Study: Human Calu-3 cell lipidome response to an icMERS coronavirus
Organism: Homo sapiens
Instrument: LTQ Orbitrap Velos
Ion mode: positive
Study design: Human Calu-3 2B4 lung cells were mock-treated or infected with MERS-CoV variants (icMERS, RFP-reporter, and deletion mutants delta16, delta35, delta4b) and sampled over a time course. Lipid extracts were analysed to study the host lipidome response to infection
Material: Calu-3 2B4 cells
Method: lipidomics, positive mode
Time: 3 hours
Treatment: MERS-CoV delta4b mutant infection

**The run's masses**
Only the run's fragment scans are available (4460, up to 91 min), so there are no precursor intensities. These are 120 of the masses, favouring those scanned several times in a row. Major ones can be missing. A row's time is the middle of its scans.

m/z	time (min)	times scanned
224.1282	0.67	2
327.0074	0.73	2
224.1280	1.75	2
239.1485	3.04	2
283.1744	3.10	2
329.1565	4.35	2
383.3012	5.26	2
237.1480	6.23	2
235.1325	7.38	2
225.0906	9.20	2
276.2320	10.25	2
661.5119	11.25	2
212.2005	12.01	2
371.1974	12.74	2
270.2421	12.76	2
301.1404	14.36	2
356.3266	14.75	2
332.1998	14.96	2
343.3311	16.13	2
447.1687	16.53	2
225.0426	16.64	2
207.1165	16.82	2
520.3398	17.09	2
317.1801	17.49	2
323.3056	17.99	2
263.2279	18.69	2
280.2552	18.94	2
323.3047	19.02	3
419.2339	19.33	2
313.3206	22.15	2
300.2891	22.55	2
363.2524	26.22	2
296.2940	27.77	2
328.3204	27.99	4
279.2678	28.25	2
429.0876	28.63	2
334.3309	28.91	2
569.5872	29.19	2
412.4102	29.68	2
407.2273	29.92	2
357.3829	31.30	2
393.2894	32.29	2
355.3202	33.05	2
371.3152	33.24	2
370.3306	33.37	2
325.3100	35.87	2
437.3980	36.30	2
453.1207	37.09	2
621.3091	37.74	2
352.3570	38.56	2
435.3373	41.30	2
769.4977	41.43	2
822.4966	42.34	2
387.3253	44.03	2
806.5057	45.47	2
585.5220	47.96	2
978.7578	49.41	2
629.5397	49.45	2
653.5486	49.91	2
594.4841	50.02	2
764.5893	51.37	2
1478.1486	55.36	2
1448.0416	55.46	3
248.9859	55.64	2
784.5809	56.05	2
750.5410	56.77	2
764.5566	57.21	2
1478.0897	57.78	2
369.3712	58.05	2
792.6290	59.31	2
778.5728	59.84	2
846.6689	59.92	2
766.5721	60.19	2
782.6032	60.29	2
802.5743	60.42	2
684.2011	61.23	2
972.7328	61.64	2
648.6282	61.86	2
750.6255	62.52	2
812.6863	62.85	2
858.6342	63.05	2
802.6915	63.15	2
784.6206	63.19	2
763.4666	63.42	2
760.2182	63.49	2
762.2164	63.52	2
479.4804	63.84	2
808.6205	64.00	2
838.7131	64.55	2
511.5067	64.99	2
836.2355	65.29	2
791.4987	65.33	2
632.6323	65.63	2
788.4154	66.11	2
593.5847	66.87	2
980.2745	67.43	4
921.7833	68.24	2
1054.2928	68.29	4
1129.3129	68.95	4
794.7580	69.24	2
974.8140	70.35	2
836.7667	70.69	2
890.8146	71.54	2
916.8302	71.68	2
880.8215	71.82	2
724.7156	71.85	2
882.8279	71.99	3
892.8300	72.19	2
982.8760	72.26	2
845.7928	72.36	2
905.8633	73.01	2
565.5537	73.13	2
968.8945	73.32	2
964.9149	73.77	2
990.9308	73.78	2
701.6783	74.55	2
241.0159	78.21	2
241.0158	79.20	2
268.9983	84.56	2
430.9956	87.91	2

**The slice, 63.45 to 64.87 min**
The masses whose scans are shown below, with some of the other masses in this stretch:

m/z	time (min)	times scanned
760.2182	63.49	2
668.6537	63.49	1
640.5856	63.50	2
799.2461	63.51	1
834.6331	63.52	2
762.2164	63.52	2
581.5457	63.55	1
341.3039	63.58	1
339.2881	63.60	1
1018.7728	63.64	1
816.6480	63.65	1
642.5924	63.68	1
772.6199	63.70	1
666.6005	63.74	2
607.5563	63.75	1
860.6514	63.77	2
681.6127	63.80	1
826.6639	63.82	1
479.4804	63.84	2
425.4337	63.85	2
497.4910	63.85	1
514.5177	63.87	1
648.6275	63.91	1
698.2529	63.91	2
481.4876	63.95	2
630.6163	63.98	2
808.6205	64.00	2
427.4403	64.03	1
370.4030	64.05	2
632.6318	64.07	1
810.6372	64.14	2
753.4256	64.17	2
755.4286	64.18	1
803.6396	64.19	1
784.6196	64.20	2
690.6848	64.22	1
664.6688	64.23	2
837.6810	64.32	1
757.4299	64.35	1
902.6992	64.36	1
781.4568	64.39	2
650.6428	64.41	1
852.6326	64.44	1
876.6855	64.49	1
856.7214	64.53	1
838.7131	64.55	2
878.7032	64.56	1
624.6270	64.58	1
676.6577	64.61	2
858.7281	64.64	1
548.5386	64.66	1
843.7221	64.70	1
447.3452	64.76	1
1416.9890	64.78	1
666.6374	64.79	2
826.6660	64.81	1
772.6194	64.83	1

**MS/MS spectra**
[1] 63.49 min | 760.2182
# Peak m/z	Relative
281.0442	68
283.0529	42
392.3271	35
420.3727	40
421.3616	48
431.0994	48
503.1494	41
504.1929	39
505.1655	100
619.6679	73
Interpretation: Reads as siloxane background ion. This scan alone may not settle the call.

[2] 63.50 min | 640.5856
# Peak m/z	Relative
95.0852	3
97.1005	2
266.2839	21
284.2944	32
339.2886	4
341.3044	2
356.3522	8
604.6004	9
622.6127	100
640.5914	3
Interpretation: Composition C39H78NO5+; not identified further. Much of the strong signal is not assigned to this ion.

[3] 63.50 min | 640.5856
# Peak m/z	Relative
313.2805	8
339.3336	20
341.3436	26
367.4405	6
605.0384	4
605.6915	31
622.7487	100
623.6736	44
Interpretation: Ion formula probably C39H78NO5+. Much of the strong signal is not assigned to this ion.

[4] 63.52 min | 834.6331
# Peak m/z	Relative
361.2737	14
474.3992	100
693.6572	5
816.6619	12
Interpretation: Composition C49H89NO7P+; not identified further. This scan alone may not settle the call.
Peak assignments: 361.2737 C23H37O3+

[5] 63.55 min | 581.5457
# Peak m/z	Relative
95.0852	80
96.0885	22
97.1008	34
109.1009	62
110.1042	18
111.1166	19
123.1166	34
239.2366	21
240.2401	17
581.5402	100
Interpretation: Small ions: 123.1166 C9H15+, 111.1166 C8H15+, 109.1009 C8H13+, 97.1008 C7H13+, 95.0852 C7H11+.

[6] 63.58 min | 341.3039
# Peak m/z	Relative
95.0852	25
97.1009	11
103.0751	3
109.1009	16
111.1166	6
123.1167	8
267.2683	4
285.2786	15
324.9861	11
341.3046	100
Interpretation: A weak lead: MG 18:0, C21H42O4, [M+H-H2O]+.
Peak assignments: 95.0852 C7H11+; 97.1009 C7H13+; 103.0751 C5H11O2+; 109.1009 C8H13+; 111.1166 C8H15+; 123.1167 C9H15+; 267.2683 C18H35O+ (loss of C3H6O2); 285.2786 C18H37O2+ (loss of C3H4O); 341.3046 C21H41O3+ (precursor)

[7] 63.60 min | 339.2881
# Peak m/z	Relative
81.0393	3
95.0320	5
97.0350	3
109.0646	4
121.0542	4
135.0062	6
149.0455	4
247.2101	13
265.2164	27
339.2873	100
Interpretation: Ion formula probably C21H39O3+.

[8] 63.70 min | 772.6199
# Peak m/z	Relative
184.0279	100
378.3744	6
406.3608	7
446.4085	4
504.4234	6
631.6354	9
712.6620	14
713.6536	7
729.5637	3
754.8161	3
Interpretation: Ion formula probably C44H87NO7P+. Class: Glycerophospholipids. This scan alone may not settle the call.
Peak assignments: 184.0279 C8H9O3P+•; 631.6354 C43H83O2+ (loss of CH4NO5P)

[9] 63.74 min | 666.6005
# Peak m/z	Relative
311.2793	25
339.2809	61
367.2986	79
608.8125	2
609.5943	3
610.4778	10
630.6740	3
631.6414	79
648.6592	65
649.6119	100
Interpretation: Ion formula probably C41H80NO5+. This scan alone may not settle the call. Much of the strong signal is not assigned to this ion.

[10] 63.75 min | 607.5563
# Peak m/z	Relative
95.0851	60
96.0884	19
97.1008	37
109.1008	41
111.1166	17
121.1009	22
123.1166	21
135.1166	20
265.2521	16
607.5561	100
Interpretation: Small ions: 135.1166 C10H15+, 123.1166 C9H15+, 121.1009 C9H13+, 111.1166 C8H15+, 109.1008 C8H13+, 97.1008 C7H13+, 95.0851 C7H11+.

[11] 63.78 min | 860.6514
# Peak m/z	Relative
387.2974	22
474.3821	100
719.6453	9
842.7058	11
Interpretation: Composition C51H91NO7P+; not identified further. This scan alone may not settle the call.
Peak assignments: 719.6453 C46H88O3P+ (loss of C5H3NO4)

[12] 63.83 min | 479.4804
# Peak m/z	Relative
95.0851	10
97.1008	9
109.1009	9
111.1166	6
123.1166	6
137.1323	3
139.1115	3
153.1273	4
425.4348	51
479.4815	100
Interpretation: Ion formula probably C32H63O2+.
Peak assignments: 95.0851 C7H11+; 97.1008 C7H13+; 109.1009 C8H13+; 111.1166 C8H15+; 123.1166 C9H15+; 137.1323 C10H17+; 139.1115 C9H15O+; 153.1273 C10H17O+; 425.4348 C28H57O2+ (loss of C4H6); 479.4815 C32H63O2+ (precursor)

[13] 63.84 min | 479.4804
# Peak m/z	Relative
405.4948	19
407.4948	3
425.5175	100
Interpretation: Ion formula probably C32H63O2+. This scan alone may not settle the call. Much of the strong signal is not assigned to this ion.

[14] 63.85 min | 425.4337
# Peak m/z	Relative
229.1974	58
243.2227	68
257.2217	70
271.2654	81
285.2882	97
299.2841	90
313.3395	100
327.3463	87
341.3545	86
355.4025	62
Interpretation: Ion formula probably C28H57O2+. Much of the strong signal is not assigned to this ion.

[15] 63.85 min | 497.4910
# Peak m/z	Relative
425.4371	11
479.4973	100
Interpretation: Ion formula probably C32H65O3+. This scan alone may not settle the call.

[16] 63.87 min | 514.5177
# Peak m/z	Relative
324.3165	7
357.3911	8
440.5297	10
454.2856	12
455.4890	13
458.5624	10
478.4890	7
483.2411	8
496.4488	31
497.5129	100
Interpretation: Ion formula probably C32H68NO3+. This scan alone may not settle the call.

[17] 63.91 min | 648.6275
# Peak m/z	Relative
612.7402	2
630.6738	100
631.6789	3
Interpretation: Composition C42H82NO3+; not identified further. This scan alone may not settle the call. Much of the strong signal is not assigned to this ion.

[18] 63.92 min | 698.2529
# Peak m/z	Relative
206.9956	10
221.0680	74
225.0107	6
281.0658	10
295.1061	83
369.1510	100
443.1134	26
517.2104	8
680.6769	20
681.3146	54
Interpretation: Reads as siloxane background ion. This scan alone may not settle the call.

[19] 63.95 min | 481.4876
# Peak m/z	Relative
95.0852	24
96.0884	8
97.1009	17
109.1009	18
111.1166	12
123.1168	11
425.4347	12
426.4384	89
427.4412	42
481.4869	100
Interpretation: Small ions: 123.1168 C9H15+, 111.1166 C8H15+, 109.1009 C8H13+, 97.1009 C7H13+, 95.0852 C7H11+.

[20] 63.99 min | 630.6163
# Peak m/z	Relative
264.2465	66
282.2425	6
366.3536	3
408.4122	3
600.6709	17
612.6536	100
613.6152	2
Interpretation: Composition C42H80NO2+; not identified further. This scan alone may not settle the call. Much of the strong signal is not assigned to this ion.

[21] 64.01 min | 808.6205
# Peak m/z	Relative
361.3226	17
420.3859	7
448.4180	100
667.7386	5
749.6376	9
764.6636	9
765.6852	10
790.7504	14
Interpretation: Composition C47H87NO7P+; not identified further. This scan alone may not settle the call.

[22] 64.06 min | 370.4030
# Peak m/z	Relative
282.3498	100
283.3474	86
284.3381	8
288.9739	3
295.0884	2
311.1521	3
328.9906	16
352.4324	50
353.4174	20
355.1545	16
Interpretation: Composition C24H52NO+; not identified further. This scan alone may not settle the call. Much of the strong signal is not assigned to this ion.

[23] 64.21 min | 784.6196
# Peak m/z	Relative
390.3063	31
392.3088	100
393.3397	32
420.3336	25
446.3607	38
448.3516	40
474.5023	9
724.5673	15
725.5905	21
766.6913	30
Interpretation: Ion formula probably C45H87NO7P+. Class: Glycerophospholipids.
Peak assignments: 393.3397 C28H43N+•; 446.3607 C28H48NO3+; 474.5023 C33H64N+

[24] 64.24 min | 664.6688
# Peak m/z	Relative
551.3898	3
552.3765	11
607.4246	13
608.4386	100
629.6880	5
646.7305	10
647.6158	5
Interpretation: Reads as inorganic or metal-containing ion. This scan alone may not settle the call.

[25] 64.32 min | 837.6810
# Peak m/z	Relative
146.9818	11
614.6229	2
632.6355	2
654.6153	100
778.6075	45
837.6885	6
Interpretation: Probably SM 42:1;O2, C47H95N2O6P, as [M+Na]+.
Peak assignments: 146.9818 C2H5NaO4P+; 778.6075 C44H86NNaO6P+ (loss of C3H9N); 837.6885 C47H95N2NaO6P+ (precursor)

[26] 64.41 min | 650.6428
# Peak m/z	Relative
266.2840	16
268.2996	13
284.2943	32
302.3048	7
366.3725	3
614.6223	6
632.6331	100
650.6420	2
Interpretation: A weak lead: Cer 42:1;O2, C42H83NO3, [M+H]+.
Peak assignments: 266.2840 C18H36N+; 268.2996 C18H38N+; 284.2943 C18H38NO+; 302.3048 C18H40NO2+; 614.6223 C42H80NO+ (loss of 2 H2O); 632.6331 C42H82NO2+ (loss of H2O); 650.6420 C42H84NO3+ (precursor)

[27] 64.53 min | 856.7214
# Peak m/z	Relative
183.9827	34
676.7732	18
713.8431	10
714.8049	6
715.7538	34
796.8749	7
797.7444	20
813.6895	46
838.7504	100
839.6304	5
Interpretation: Ion formula probably C50H98NO9+. This scan alone may not settle the call. Much of the strong signal is not assigned to this ion.

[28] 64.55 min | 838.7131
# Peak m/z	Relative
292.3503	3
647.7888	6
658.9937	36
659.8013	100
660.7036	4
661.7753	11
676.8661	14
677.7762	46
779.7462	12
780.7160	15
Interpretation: Composition C50H96NO8+; not identified further. This scan alone may not settle the call. Much of the strong signal is not assigned to this ion.

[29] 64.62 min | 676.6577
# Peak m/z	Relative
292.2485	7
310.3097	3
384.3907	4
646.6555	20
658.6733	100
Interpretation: Reads as inorganic or metal-containing ion.

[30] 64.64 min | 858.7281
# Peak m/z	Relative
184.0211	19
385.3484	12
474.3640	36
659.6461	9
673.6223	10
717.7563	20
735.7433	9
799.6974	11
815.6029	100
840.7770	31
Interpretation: Ion formula probably C50H98NO9+. The selected precursor is its M+2 isotope peak.

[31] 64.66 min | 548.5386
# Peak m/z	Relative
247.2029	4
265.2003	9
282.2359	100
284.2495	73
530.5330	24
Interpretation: Composition C36H70NO2+; not identified further. This scan alone may not settle the call.

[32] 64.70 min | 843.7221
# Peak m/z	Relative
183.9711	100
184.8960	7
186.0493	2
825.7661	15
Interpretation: Ion formula probably C49H98N2O6P+. The selected precursor is its M+2 isotope peak.

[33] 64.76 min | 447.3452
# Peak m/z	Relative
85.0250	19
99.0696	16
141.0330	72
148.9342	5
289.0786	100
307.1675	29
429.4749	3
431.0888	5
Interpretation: Ion formula probably C28H47O4+. This scan alone may not settle the call. Much of the strong signal is not assigned to this ion.

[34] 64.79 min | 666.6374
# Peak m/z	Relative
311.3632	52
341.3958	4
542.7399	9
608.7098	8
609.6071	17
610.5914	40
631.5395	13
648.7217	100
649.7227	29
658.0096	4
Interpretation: Ion formula probably C42H84NO4+. Much of the strong signal is not assigned to this ion.

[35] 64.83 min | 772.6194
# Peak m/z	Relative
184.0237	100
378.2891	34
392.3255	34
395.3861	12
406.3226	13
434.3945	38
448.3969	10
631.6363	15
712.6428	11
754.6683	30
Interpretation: Ion formula probably C44H87NO7P+.

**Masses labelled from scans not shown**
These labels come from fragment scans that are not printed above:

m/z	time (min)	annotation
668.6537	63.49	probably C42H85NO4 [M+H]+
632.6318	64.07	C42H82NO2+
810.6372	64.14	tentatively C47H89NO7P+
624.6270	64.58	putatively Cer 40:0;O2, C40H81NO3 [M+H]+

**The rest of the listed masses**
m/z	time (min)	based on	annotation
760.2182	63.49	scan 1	probably a siloxane background ion
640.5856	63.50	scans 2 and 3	probably C39H78NO5+ (the spectrum may be mixed)
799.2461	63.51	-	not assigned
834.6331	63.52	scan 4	probably C49H89NO7P+
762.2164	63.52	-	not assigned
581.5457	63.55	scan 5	not assigned
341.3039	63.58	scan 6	tentatively MG 18:0, C21H42O4 [M+H-H2O]+
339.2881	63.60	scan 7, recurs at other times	tentatively C21H39O3+ (perhaps background, or a peak's tail)
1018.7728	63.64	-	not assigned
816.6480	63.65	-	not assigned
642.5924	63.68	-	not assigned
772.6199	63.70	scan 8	tentatively C44H87NO7P+
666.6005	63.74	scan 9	tentatively C41H80NO5+ (the spectrum may be mixed)
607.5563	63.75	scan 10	not assigned
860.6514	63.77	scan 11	probably C51H91NO7P+
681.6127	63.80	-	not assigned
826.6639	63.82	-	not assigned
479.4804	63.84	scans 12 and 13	tentatively C32H63O2+
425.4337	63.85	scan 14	tentatively C28H57O2+ (the spectrum may be mixed)
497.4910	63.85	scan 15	tentatively C32H65O3+
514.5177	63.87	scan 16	tentatively C32H68NO3+
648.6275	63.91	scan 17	probably C42H82NO3+ (the spectrum may be mixed)
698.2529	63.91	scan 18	probably a siloxane background ion
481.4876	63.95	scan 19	not assigned
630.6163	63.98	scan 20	probably C42H80NO2+ (the spectrum may be mixed)
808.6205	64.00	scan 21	probably C47H87NO7P+
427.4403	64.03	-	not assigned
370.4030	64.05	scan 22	probably C24H52NO+ (the spectrum may be mixed)
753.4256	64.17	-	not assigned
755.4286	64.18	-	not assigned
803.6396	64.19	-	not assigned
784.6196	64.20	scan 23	tentatively C45H87NO7P+
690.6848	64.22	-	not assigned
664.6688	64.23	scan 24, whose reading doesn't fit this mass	not assigned
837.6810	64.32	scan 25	likely SM 42:1;O2, C47H95N2O6P [M+Na]+
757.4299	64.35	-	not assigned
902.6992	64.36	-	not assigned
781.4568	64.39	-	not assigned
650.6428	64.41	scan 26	tentatively Cer 42:1;O2, C42H83NO3 [M+H]+
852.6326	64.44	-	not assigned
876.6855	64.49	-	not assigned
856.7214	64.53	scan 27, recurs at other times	tentatively C50H98NO9+ (the spectrum may be mixed) (perhaps background, or a peak's tail)
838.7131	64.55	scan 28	probably C50H96NO8+ (the spectrum may be mixed)
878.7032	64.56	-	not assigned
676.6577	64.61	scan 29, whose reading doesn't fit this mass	not assigned
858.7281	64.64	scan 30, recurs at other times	perhaps an isotope peak of C50H98NO9+ (perhaps background, or a peak's tail)
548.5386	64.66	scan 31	probably C36H70NO2+
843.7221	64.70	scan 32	perhaps an isotope peak of C49H98N2O6P+
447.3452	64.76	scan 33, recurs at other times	tentatively C28H47O4+ (the spectrum may be mixed) (perhaps background, or a peak's tail)
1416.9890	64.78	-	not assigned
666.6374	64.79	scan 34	tentatively C42H84NO4+ (the spectrum may be mixed)
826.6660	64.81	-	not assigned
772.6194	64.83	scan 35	tentatively C44H87NO7P+